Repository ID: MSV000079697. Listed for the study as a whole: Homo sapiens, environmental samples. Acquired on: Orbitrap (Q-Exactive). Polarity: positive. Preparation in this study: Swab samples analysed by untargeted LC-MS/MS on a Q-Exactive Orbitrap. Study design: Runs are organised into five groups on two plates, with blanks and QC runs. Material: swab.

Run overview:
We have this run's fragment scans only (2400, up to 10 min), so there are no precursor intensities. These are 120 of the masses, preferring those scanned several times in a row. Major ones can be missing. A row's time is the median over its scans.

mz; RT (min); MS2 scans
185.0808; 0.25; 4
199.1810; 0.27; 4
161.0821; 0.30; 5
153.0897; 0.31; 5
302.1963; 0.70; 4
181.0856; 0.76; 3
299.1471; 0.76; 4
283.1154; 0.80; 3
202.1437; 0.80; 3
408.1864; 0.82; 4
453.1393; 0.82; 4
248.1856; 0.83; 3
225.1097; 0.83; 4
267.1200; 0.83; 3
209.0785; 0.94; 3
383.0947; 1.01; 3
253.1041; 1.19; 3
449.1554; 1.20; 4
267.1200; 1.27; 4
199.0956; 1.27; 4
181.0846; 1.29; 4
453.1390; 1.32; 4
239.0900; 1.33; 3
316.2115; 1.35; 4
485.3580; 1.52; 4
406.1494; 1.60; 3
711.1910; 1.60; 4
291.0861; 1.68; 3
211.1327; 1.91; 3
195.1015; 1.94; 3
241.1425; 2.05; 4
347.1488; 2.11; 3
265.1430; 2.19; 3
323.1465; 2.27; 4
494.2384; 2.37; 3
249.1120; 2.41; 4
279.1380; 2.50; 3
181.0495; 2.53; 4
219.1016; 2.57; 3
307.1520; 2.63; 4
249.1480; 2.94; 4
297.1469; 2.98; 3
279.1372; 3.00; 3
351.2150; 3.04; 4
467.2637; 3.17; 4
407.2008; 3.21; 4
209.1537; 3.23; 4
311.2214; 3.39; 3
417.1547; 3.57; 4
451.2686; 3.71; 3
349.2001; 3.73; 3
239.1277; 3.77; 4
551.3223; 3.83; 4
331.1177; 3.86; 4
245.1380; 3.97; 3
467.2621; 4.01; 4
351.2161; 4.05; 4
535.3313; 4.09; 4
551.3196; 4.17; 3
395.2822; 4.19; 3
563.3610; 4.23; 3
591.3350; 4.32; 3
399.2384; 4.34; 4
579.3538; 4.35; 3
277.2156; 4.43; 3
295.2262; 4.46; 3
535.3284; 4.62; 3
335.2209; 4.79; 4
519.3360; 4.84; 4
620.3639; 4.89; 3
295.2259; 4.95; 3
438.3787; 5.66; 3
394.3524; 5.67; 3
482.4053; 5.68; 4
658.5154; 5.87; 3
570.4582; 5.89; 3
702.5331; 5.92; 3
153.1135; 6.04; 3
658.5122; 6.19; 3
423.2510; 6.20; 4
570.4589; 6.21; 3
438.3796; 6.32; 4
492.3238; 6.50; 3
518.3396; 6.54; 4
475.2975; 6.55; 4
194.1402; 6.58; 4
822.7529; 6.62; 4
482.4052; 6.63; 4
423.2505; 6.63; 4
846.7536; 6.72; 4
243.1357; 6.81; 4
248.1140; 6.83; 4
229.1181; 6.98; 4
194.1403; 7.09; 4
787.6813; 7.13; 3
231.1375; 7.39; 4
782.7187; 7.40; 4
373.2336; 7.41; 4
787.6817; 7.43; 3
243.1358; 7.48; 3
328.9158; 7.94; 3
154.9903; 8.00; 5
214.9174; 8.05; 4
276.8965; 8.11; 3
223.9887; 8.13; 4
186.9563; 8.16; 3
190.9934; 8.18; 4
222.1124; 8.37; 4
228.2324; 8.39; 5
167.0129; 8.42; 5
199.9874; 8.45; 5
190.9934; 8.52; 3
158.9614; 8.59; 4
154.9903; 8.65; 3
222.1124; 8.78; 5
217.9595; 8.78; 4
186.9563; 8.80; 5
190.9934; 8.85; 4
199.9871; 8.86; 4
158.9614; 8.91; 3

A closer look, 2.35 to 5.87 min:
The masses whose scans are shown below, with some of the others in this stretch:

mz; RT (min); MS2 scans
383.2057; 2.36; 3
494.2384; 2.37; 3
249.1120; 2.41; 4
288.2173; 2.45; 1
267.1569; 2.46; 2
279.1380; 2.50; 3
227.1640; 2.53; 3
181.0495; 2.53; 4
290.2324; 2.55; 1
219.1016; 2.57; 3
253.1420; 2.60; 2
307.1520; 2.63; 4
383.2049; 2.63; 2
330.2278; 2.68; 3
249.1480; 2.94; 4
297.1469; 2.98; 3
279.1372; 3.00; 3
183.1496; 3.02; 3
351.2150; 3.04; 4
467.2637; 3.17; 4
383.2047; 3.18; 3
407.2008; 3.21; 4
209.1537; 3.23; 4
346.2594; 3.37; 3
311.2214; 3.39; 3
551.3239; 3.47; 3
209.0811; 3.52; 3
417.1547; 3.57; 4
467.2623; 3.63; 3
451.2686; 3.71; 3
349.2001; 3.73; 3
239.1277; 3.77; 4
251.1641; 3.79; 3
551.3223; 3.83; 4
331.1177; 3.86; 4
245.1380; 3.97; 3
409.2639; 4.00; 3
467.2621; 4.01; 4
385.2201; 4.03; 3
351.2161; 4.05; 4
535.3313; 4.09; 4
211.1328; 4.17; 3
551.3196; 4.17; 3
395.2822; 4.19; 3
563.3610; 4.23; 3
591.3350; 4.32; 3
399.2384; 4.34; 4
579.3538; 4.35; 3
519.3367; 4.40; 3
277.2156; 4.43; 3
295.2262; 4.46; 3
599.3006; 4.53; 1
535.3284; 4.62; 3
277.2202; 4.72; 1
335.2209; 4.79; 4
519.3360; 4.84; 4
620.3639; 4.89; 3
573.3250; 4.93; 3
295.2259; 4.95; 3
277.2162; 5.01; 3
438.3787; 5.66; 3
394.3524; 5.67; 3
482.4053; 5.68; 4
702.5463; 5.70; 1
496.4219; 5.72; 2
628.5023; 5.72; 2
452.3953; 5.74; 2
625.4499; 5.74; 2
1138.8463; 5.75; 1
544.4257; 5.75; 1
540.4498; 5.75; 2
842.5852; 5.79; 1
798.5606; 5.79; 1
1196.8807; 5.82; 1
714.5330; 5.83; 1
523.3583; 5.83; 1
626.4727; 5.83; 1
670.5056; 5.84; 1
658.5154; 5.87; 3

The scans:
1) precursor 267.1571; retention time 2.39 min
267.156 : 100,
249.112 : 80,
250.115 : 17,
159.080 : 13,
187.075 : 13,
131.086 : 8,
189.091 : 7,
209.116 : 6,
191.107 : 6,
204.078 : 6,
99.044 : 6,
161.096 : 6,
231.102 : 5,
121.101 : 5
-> Best ion formula, uncertain: C13H24NaO4+. This scan alone may not settle the call.

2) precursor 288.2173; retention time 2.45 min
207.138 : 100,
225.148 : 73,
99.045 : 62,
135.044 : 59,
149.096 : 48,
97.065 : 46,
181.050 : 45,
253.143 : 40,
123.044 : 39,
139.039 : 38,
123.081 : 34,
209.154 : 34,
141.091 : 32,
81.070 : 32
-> Ion C15H30NO4+, likely [M+NH4]+ of C15H26O4; structure open.
Assigned peaks: 81.070 = C6H9+; 97.065 = C6H9O+ (C9H21NO3 lost); 99.045 = C5H7O2+ (C10H23NO2 lost); 123.044 = C7H7O2+; 135.044 = C8H7O2+; 139.039 = C7H7O3+; 141.091 = C8H13O2+ (C7H17NO2 lost); 207.138 = C13H19O2+; 209.154 = C13H21O2+; 225.148 = C13H21O3+

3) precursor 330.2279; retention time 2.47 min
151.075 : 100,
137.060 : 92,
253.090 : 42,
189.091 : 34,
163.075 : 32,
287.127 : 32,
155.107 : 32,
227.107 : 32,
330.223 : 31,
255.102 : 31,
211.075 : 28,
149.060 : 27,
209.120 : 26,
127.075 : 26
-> Best ion formula, uncertain: C17H32NO5+.
Assigned peaks: 127.075 = C7H11O2+; 137.060 = C8H9O2+; 149.060 = C9H9O2+; 151.075 = C9H11O2+; 155.107 = C9H15O2+ (C8H17NO3 lost); 163.075 = C10H11O2+

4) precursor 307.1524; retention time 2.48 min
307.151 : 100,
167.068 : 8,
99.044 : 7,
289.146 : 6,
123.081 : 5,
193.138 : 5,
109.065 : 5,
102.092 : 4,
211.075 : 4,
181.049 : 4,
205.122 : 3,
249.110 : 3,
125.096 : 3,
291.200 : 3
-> Ion C15H24NaO5+, likely [M+Na]+ of C15H24O5; structure open.
Assigned peaks: 99.044 = C5H7O2+; 109.065 = C7H9O+ (C8H15NaO4 lost); 167.068 = C7H12NaO3+ (C8H12O2 lost); 181.049 = C9H9O4+; 205.122 = C13H17O2+; 249.110 = C12H18NaO4+ (C3H6O lost); 307.151 = C15H24NaO5+ precursor

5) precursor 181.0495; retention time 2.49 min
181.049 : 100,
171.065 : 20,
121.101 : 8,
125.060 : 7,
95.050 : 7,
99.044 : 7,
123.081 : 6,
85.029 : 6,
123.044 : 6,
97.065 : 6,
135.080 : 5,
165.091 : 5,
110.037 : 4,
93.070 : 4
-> The ion is C9H9O4+.
Assigned peaks: 85.029 = C4H5O2+ (C5H4O2 lost); 93.070 = C7H9+ (C2O4 lost); 95.050 = C6H7O+ (C3H2O3 lost); 97.065 = C6H9O+ (C3O3 lost); 99.044 = C5H7O2+ (C4H2O2 lost); 110.037 = C6H6O2+•; 123.044 = C7H7O2+ (C2H2O2 lost); 125.060 = C7H9O2+ (C2O2 lost); 181.049 = C9H9O4+ precursor

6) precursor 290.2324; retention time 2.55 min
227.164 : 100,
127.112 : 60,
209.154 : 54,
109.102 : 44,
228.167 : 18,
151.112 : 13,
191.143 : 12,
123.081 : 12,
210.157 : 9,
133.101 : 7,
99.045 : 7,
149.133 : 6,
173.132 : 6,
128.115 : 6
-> Ion C15H32NO4+, likely [M+NH4]+ of C15H28O4; structure open.
Assigned peaks: 99.045 = C5H7O2+; 109.102 = C8H13+; 127.112 = C8H15O+ (C7H17NO3 lost); 149.133 = C11H17+; 151.112 = C10H15O+; 173.132 = C13H17+; 191.143 = C13H19O+; 209.154 = C13H21O2+; 227.164 = C13H23O3+

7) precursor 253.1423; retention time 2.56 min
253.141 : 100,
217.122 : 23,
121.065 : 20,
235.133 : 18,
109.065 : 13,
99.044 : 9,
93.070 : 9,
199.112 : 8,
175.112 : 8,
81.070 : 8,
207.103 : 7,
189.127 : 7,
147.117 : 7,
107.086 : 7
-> Precursor loses H2O to 235.133, 2 H2O to 217.122, 3 H2O to 199.112, CH2O2 + H2O to 189.127. Candidate ion formulas, none certain: C14H21O4+ 0.87. Under C14H21O4+: fragments: 235.133 C14H19O3+, 217.122 C14H17O2+, 199.112 C14H15O+, 189.127 C13H17O+, 175.112 C12H15O+, 147.117 C11H15+, 121.065 C8H9O+, 109.065 C7H9O+, 107.086 C8H11+, 99.044 C5H7O2+, 93.070 C7H9+, 81.070 C6H9+. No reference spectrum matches. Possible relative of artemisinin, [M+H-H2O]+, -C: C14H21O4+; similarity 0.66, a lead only.

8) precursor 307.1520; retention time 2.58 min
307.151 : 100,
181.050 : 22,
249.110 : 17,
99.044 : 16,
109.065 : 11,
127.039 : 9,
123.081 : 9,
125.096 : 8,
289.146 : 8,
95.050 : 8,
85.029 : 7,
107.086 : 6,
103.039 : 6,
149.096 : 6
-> Ion C15H24NaO5+, likely [M+Na]+ of C15H24O5; structure open.
Assigned peaks: 85.029 = C4H5O2+; 95.050 = C6H7O+; 99.044 = C5H7O2+; 103.039 = C4H7O3+; 107.086 = C8H11+; 109.065 = C7H9O+ (C8H15NaO4 lost); 127.039 = C6H7O3+ (C9H17NaO2 lost); 181.050 = C9H9O4+; 249.110 = C12H18NaO4+ (C3H6O lost); 307.151 = C15H24NaO5+ precursor

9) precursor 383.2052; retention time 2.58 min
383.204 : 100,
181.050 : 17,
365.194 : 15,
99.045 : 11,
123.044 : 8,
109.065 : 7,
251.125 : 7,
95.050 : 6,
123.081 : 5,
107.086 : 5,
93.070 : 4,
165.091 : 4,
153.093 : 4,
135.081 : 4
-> Best ion formula, uncertain: C18H32NaO7+.
Assigned peaks: 93.070 = C7H9+; 95.050 = C6H7O+; 99.045 = C5H7O2+; 107.086 = C8H11+; 109.065 = C7H9O+; 123.044 = C7H7O2+; 165.091 = C10H13O2+; 181.050 = C9H9O4+; 251.125 = C12H20NaO4+ (C6H12O3 lost); 365.194 = C18H30NaO6+ (H2O lost); 383.204 = C18H32NaO7+ precursor

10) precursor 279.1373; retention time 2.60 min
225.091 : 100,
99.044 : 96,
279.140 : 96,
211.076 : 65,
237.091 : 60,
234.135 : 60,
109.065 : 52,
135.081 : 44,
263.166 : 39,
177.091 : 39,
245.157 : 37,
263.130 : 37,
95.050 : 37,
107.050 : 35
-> Best ion formula, uncertain: C19H19O2+. This scan alone may not settle the call.
Assigned peaks: 95.050 = C6H7O+ (C13H12O lost); 99.044 = C5H7O2+ (C14H12 lost); 107.050 = C7H7O+ (C12H12O lost); 109.065 = C7H9O+ (C12H10O lost); 177.091 = C11H13O2+ (C8H6 lost); 211.076 = C14H11O2+ (C5H8 lost); 225.091 = C15H13O2+ (C4H6 lost); 237.091 = C16H13O2+ (C3H6 lost); 279.140 = C19H19O2+ precursor

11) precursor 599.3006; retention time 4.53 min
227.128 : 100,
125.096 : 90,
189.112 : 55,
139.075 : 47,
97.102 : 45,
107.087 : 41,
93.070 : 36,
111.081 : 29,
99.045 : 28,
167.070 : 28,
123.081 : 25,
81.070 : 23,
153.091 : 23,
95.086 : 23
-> Candidate ion formulas, none certain: C37H43O7+ 0.54. If right, neutral C37H42O7, [M+H]+. Under C37H43O7+: fragments: 227.128 C12H19O4+, 189.112 C9H17O4+, 167.070 C9H11O3+, 139.075 C8H11O2+, 111.081 C7H11O+, 99.045 C5H7O2+, 97.102 C7H13+, 95.086 C7H11+, 93.070 C7H9+, 81.070 C6H9+. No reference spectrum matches.

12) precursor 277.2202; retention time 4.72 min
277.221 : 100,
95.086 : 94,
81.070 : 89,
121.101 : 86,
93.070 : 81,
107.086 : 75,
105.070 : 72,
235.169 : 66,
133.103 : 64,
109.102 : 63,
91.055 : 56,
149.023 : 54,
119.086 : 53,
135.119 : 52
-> No confident formula. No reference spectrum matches.

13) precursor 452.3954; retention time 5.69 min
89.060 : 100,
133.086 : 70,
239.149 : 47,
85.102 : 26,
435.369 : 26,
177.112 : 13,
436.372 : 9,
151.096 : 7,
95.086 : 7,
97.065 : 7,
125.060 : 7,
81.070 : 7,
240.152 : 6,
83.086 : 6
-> [M+NH4]+ of C24H50O6; a weak lead is CCCCCCCCCCCCCCOCCOCCOCCOCCOCCO or something close to it.
Assigned peaks: 81.070 = C6H9+; 83.086 = C6H11+; 85.102 = C6H13+; 95.086 = C7H11+; 97.065 = C6H9O+; 125.060 = C7H9O2+; 151.096 = C6H15O4+; 239.149 = C10H23O6+; 435.369 = C24H51O6+ (NH3 lost)

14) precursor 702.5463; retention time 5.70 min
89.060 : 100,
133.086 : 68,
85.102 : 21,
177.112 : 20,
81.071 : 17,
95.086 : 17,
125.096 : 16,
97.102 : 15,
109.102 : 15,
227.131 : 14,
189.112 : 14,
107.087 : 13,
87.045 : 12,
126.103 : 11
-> By mass alone: 109.102 C8H13+, 97.102 C7H13+, 95.086 C7H11+, 89.060 C4H9O2+, 87.045 C4H7O2+, 85.102 C6H13+, 81.071 C6H9+. Commonly read as 89.060 (polyethylene glycol unit), though other structures fit. No confident formula. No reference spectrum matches.

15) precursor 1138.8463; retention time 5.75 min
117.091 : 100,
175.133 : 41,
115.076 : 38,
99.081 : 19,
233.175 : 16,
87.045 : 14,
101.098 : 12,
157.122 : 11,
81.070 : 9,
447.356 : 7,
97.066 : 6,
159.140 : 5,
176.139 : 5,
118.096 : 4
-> [M+NH4]+ of C57H116O20; best candidate, uncertain: CC(O)COC(C)COC(C)COC(C)COC(C)COC(C)COC(C)COC(C)COC(C)COC(C)COC(C)COC(C)COC(C)COC(C)COC(C)COC(C)COC(C)COC(C)COC(C)CO.
Chance of each structure for C57H116O20 [M+NH4]+: CC(O)COC(C)COC(C)COC(C)COC(C)COC(C)COC(C)COC(C)COC(C)COC(C)COC(C)COC(C)COC(C)COC(C)COC(C)COC(C)COC(C)COC(C)COC(C)CO: 61%; none of these: 39%
Assigned peaks: 81.070 = C6H9+; 87.045 = C4H7O2+; 99.081 = C6H11O+; 115.076 = C6H11O2+; 117.091 = C6H13O2+; 157.122 = C9H17O2+; 175.133 = C9H19O3+; 233.175 = C12H25O4+

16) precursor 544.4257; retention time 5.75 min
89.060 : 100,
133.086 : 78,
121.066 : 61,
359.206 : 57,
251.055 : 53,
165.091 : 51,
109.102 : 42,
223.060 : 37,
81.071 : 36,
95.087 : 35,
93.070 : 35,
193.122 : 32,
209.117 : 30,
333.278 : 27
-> By mass alone: 109.102 C8H13+, 93.070 C7H9+, 89.060 C4H9O2+. Commonly read as 89.060 (polyethylene glycol unit), though other structures fit. No confident formula. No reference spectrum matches.

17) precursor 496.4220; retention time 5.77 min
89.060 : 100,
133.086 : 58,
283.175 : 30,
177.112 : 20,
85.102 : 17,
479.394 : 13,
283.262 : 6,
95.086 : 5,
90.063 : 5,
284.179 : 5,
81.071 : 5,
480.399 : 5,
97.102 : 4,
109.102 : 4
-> Ion C26H58NO7+, likely [M+NH4]+ of C26H54O7; structure open. This scan alone may not settle the call.
Chance of each structure for C26H54O7 [M+NH4]+: 3,6,9,12,15,18-Hexaoxadotriacontan-1-ol, CCCCCCCCCCCCCCOCCOCCOCCOCCOCCOCCO: 28%; CCCCCCCCCCCCC(C)OCCOCCOCCOCCOCCOCCO (in silico): 5%; none of these: 67%
Assigned peaks: 81.071 = C6H9+; 85.102 = C6H13+; 95.086 = C7H11+; 97.102 = C7H13+; 109.102 = C8H13+; 283.175 = C12H27O7+; 479.394 = C26H55O7+ (NH3 lost)

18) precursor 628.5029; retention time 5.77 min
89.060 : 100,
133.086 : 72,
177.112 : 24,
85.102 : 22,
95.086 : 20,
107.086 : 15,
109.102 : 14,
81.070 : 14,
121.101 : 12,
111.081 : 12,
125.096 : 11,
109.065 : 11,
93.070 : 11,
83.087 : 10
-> By mass alone: 111.081 C7H11O+, 109.102 C8H13+, 109.065 C7H9O+, 107.086 C8H11+, 95.086 C7H11+, 93.070 C7H9+, 89.060 C4H9O2+, 85.102 C6H13+, 81.070 C6H9+. Commonly read as 89.060 (polyethylene glycol unit), though other structures fit. No confident formula. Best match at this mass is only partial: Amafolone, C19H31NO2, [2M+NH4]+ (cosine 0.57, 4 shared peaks).

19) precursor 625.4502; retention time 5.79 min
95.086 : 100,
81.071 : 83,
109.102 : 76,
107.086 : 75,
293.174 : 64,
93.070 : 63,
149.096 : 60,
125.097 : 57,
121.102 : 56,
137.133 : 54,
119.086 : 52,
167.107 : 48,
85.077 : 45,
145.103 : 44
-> By mass alone: 137.133 C10H17+, 119.086 C9H11+, 109.102 C8H13+, 107.086 C8H11+, 95.086 C7H11+, 93.070 C7H9+, 85.077 C4H9N2+, 81.071 C6H9+. No confident formula. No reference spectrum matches.

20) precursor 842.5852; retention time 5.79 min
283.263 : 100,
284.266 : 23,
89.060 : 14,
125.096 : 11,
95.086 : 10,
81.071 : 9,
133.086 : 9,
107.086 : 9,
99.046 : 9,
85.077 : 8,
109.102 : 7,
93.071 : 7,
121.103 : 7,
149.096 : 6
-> Best ion formula, uncertain: C42H84NO15+. This ion alone may not settle the call.
Assigned peaks: 81.071 = C6H9+; 89.060 = C4H9O2+; 95.086 = C7H11+; 107.086 = C8H11+; 109.102 = C8H13+; 283.263 = C18H35O2+

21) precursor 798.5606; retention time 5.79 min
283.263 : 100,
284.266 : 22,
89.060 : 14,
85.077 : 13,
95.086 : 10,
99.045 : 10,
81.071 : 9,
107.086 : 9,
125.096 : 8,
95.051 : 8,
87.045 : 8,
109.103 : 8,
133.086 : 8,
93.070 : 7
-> Ion C40H80NO14+, likely [M+NH4]+ of C40H76O14; structure open. This scan alone may not settle the call.
Chance of each structure for C40H76O14 [M+NH4]+: CCCCCCCCCCCCCCCC(=O)OCCOCCOCCOCCOCCOCCOCCOCCOCCOC(=O)CCCCC(=O)O: 11%; none of these: 89%
Assigned peaks: 81.071 = C6H9+; 89.060 = C4H9O2+; 93.070 = C7H9+; 95.086 = C7H11+; 99.045 = C5H7O2+; 107.086 = C8H11+; 283.263 = C18H35O2+

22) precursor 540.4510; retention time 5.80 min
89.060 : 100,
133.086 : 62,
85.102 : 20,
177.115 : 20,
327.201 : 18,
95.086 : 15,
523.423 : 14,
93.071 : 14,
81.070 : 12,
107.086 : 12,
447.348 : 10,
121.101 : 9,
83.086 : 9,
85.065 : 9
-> Best ion formula, uncertain: C29H58N5O4+. This spectrum alone may not be enough to confirm it.
Assigned peaks: 81.070 = C6H9+; 83.086 = C6H11+; 85.065 = C5H9O+; 85.102 = C6H13+; 93.071 = C7H9+; 95.086 = C7H11+; 107.086 = C8H11+; 523.423 = C29H55N4O4+ (NH3 lost)

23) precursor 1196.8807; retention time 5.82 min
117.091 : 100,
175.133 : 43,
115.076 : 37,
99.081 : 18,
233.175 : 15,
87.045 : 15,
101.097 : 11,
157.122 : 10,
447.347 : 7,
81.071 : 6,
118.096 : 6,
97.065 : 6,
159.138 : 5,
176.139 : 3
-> [M+NH4]+ of C60H122O21; best candidate, uncertain: CC(O)COC(C)COC(C)COC(C)COC(C)COC(C)COC(C)COC(C)COC(C)COC(C)COC(C)COC(C)COC(C)COC(C)COC(C)COC(C)COC(C)COC(C)COC(C)COC(C)CO.
Chance of each structure for C60H122O21 [M+NH4]+: CC(O)COC(C)COC(C)COC(C)COC(C)COC(C)COC(C)COC(C)COC(C)COC(C)COC(C)COC(C)COC(C)COC(C)COC(C)COC(C)COC(C)COC(C)COC(C)COC(C)CO: 66%; none of these: 34%
Assigned peaks: 81.071 = C6H9+; 87.045 = C4H7O2+; 97.065 = C6H9O+; 99.081 = C6H11O+; 101.097 = C6H13O+; 115.076 = C6H11O2+; 117.091 = C6H13O2+; 157.122 = C9H17O2+; 159.138 = C9H19O2+; 175.133 = C9H19O3+; 233.175 = C12H25O4+; 447.347 = C28H47O4+

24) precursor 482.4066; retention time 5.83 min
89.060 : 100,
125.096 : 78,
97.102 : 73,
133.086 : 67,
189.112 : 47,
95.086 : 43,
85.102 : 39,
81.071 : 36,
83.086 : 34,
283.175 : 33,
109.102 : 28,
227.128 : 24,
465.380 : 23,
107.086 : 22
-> Ion C25H56NO7+, likely [M+NH4]+ of C25H52O7; structure open. This scan alone may not settle the call.
Assigned peaks: 81.071 = C6H9+; 83.086 = C6H11+; 85.102 = C6H13+; 95.086 = C7H11+; 97.102 = C7H13+; 107.086 = C8H11+; 109.102 = C8H13+; 189.112 = C9H17O4+; 227.128 = C12H19O4+; 283.175 = C12H27O7+ (C13H29N lost); 465.380 = C25H53O7+ (NH3 lost)

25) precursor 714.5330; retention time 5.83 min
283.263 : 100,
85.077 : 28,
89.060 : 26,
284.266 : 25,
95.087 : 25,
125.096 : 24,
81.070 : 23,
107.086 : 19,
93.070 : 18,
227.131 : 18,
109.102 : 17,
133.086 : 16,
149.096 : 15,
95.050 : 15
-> [M+NH4]+ of C36H72O12; a weak lead is CCCCCCCCCCCCCCCC(=O)OCCOCCOCCOCCOCCOCCOCCOCCOCCOCCO or something close to it. This scan alone may not settle the call.
Assigned peaks: 81.070 = C6H9+; 89.060 = C4H9O2+; 93.070 = C7H9+; 95.050 = C6H7O+; 107.086 = C8H11+; 109.102 = C8H13+; 227.131 = C15H17NO+•; 283.263 = C18H35O2+

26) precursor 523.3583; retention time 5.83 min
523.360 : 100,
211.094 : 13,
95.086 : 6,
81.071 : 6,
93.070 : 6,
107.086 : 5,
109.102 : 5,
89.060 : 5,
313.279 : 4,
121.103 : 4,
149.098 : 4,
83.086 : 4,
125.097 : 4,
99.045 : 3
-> By mass alone: 109.102 C8H13+, 107.086 C8H11+, 99.045 C5H7O2+, 95.086 C7H11+, 93.070 C7H9+, 89.060 C4H9O2+, 83.086 C6H11+, 81.071 C6H9+. Commonly read as 89.060 (polyethylene glycol unit), though other structures fit. No confident formula. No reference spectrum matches.

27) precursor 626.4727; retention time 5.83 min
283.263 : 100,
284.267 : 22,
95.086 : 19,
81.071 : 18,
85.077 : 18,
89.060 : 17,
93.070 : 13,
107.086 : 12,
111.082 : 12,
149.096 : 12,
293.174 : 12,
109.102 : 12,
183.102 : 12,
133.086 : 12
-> By mass alone: 109.102 C8H13+, 107.086 C8H11+, 95.086 C7H11+, 93.070 C7H9+, 89.060 C4H9O2+, 85.077 C4H9N2+, 81.071 C6H9+. Commonly read as 89.060 (polyethylene glycol unit), though other structures fit. No confident formula. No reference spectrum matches.

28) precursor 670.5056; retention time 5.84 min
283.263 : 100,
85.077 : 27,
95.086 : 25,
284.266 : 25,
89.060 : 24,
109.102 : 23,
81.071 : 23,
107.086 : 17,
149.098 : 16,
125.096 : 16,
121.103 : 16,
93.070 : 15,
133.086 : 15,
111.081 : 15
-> [M+NH4]+ of C34H68O11; a weak lead is CCCCCCCCCCCCCCCC(=O)OCCOCCOCCOCCOCCOCCOCCOCCOCCO or something close to it.
Chance of each structure for C34H68O11 [M+NH4]+: CCCCCCCCCCCCCCCC(=O)OCCOCCOCCOCCOCCOCCOCCOCCOCCO: 38%; none of these: 62%
Assigned peaks: 81.071 = C6H9+; 89.060 = C4H9O2+; 93.070 = C7H9+; 95.086 = C7H11+; 107.086 = C8H11+; 109.102 = C8H13+; 111.081 = C7H11O+; 283.263 = C18H35O2+

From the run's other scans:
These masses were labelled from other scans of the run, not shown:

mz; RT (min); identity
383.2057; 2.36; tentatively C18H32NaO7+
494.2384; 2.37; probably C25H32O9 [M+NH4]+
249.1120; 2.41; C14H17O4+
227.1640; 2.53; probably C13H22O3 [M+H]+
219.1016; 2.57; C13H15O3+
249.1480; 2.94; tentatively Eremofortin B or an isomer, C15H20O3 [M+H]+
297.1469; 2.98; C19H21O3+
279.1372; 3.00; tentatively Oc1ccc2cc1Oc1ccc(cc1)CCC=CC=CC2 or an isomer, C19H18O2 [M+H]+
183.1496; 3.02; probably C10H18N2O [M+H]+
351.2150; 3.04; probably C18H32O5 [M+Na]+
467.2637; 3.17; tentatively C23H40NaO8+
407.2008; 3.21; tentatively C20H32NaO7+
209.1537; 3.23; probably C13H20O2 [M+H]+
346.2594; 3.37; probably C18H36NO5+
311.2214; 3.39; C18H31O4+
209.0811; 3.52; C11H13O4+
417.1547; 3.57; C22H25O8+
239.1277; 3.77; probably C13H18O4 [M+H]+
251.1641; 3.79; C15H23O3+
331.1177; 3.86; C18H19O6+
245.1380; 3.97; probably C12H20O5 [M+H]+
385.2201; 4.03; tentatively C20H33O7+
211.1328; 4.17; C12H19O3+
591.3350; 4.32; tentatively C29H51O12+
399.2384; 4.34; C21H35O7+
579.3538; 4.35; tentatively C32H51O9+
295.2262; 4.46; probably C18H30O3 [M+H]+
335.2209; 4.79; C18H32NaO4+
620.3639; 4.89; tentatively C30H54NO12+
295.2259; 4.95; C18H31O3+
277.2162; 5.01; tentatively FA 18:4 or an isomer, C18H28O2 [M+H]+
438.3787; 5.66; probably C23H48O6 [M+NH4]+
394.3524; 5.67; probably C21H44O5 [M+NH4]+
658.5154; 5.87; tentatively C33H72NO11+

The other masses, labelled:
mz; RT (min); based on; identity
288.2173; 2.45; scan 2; probably C15H26O4 [M+NH4]+
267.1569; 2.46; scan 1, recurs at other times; tentatively C13H24NaO4+ (perhaps background, or a peak's tail)
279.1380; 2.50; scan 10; tentatively C19H19O2+
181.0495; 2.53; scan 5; C9H9O4+
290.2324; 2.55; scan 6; probably C15H28O4 [M+NH4]+
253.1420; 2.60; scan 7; unknown
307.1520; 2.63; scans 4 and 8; probably C15H24O5 [M+Na]+
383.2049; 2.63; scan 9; tentatively C18H32NaO7+
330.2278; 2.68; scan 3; tentatively C17H32NO5+
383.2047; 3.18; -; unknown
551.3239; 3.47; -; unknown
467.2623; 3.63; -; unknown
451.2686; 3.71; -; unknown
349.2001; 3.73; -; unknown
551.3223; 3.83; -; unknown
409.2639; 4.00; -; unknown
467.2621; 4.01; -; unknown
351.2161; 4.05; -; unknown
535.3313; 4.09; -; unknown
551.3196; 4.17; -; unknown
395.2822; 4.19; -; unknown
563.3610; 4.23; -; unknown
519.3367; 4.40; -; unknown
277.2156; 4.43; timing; probably [M+H-H2O]+ of the molecule that gives 295.2262 (C18H30O3)
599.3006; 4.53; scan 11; unknown
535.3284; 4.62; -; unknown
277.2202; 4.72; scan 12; unknown
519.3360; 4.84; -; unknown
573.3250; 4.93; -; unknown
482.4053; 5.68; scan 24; probably C25H52O7 [M+NH4]+
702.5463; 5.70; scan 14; unknown
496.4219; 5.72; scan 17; probably C26H54O7 [M+NH4]+, in a PEG-type series, so probably a contaminant
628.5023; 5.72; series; likely a PEG-type polymer or detergent, one of a series with steps of C2H4O
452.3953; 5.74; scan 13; tentatively CCCCCCCCCCCCCCOCCOCCOCCOCCOCCO or an isomer, C24H50O6 [M+NH4]+, usually a lab contaminant
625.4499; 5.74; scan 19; unknown
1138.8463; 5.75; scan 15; tentatively CC(O)COC(C)COC(C)COC(C)COC(C)COC(C)COC(C)COC(C)COC(C)COC(C)COC(C)COC(C)COC(C)COC(C)COC(C)COC(C)COC(C)COC(C)COC(C)CO, C57H116O20 [M+NH4]+, usually a lab contaminant
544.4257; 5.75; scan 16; unknown
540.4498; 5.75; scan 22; tentatively C29H58N5O4+
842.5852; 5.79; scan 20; tentatively C42H84NO15+
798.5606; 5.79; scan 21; probably C40H76O14 [M+NH4]+
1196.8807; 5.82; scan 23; tentatively CC(O)COC(C)COC(C)COC(C)COC(C)COC(C)COC(C)COC(C)COC(C)COC(C)COC(C)COC(C)COC(C)COC(C)COC(C)COC(C)COC(C)COC(C)COC(C)COC(C)CO, C60H122O21 [M+NH4]+, usually a lab contaminant
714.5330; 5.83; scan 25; tentatively CCCCCCCCCCCCCCCC(=O)OCCOCCOCCOCCOCCOCCOCCOCCOCCOCCO or an isomer, C36H72O12 [M+NH4]+, usually a lab contaminant
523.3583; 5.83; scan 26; unknown
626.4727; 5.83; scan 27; unknown
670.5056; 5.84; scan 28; tentatively CCCCCCCCCCCCCCCC(=O)OCCOCCOCCOCCOCCOCCOCCOCCOCCO or an isomer, C34H68O11 [M+NH4]+, usually a lab contaminant

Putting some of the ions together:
- At 4.46 min, 2 masses probably come from one molecule, C18H30O3: 295.2262 [M+H]+ and 277.2156 [M+H-H2O]+.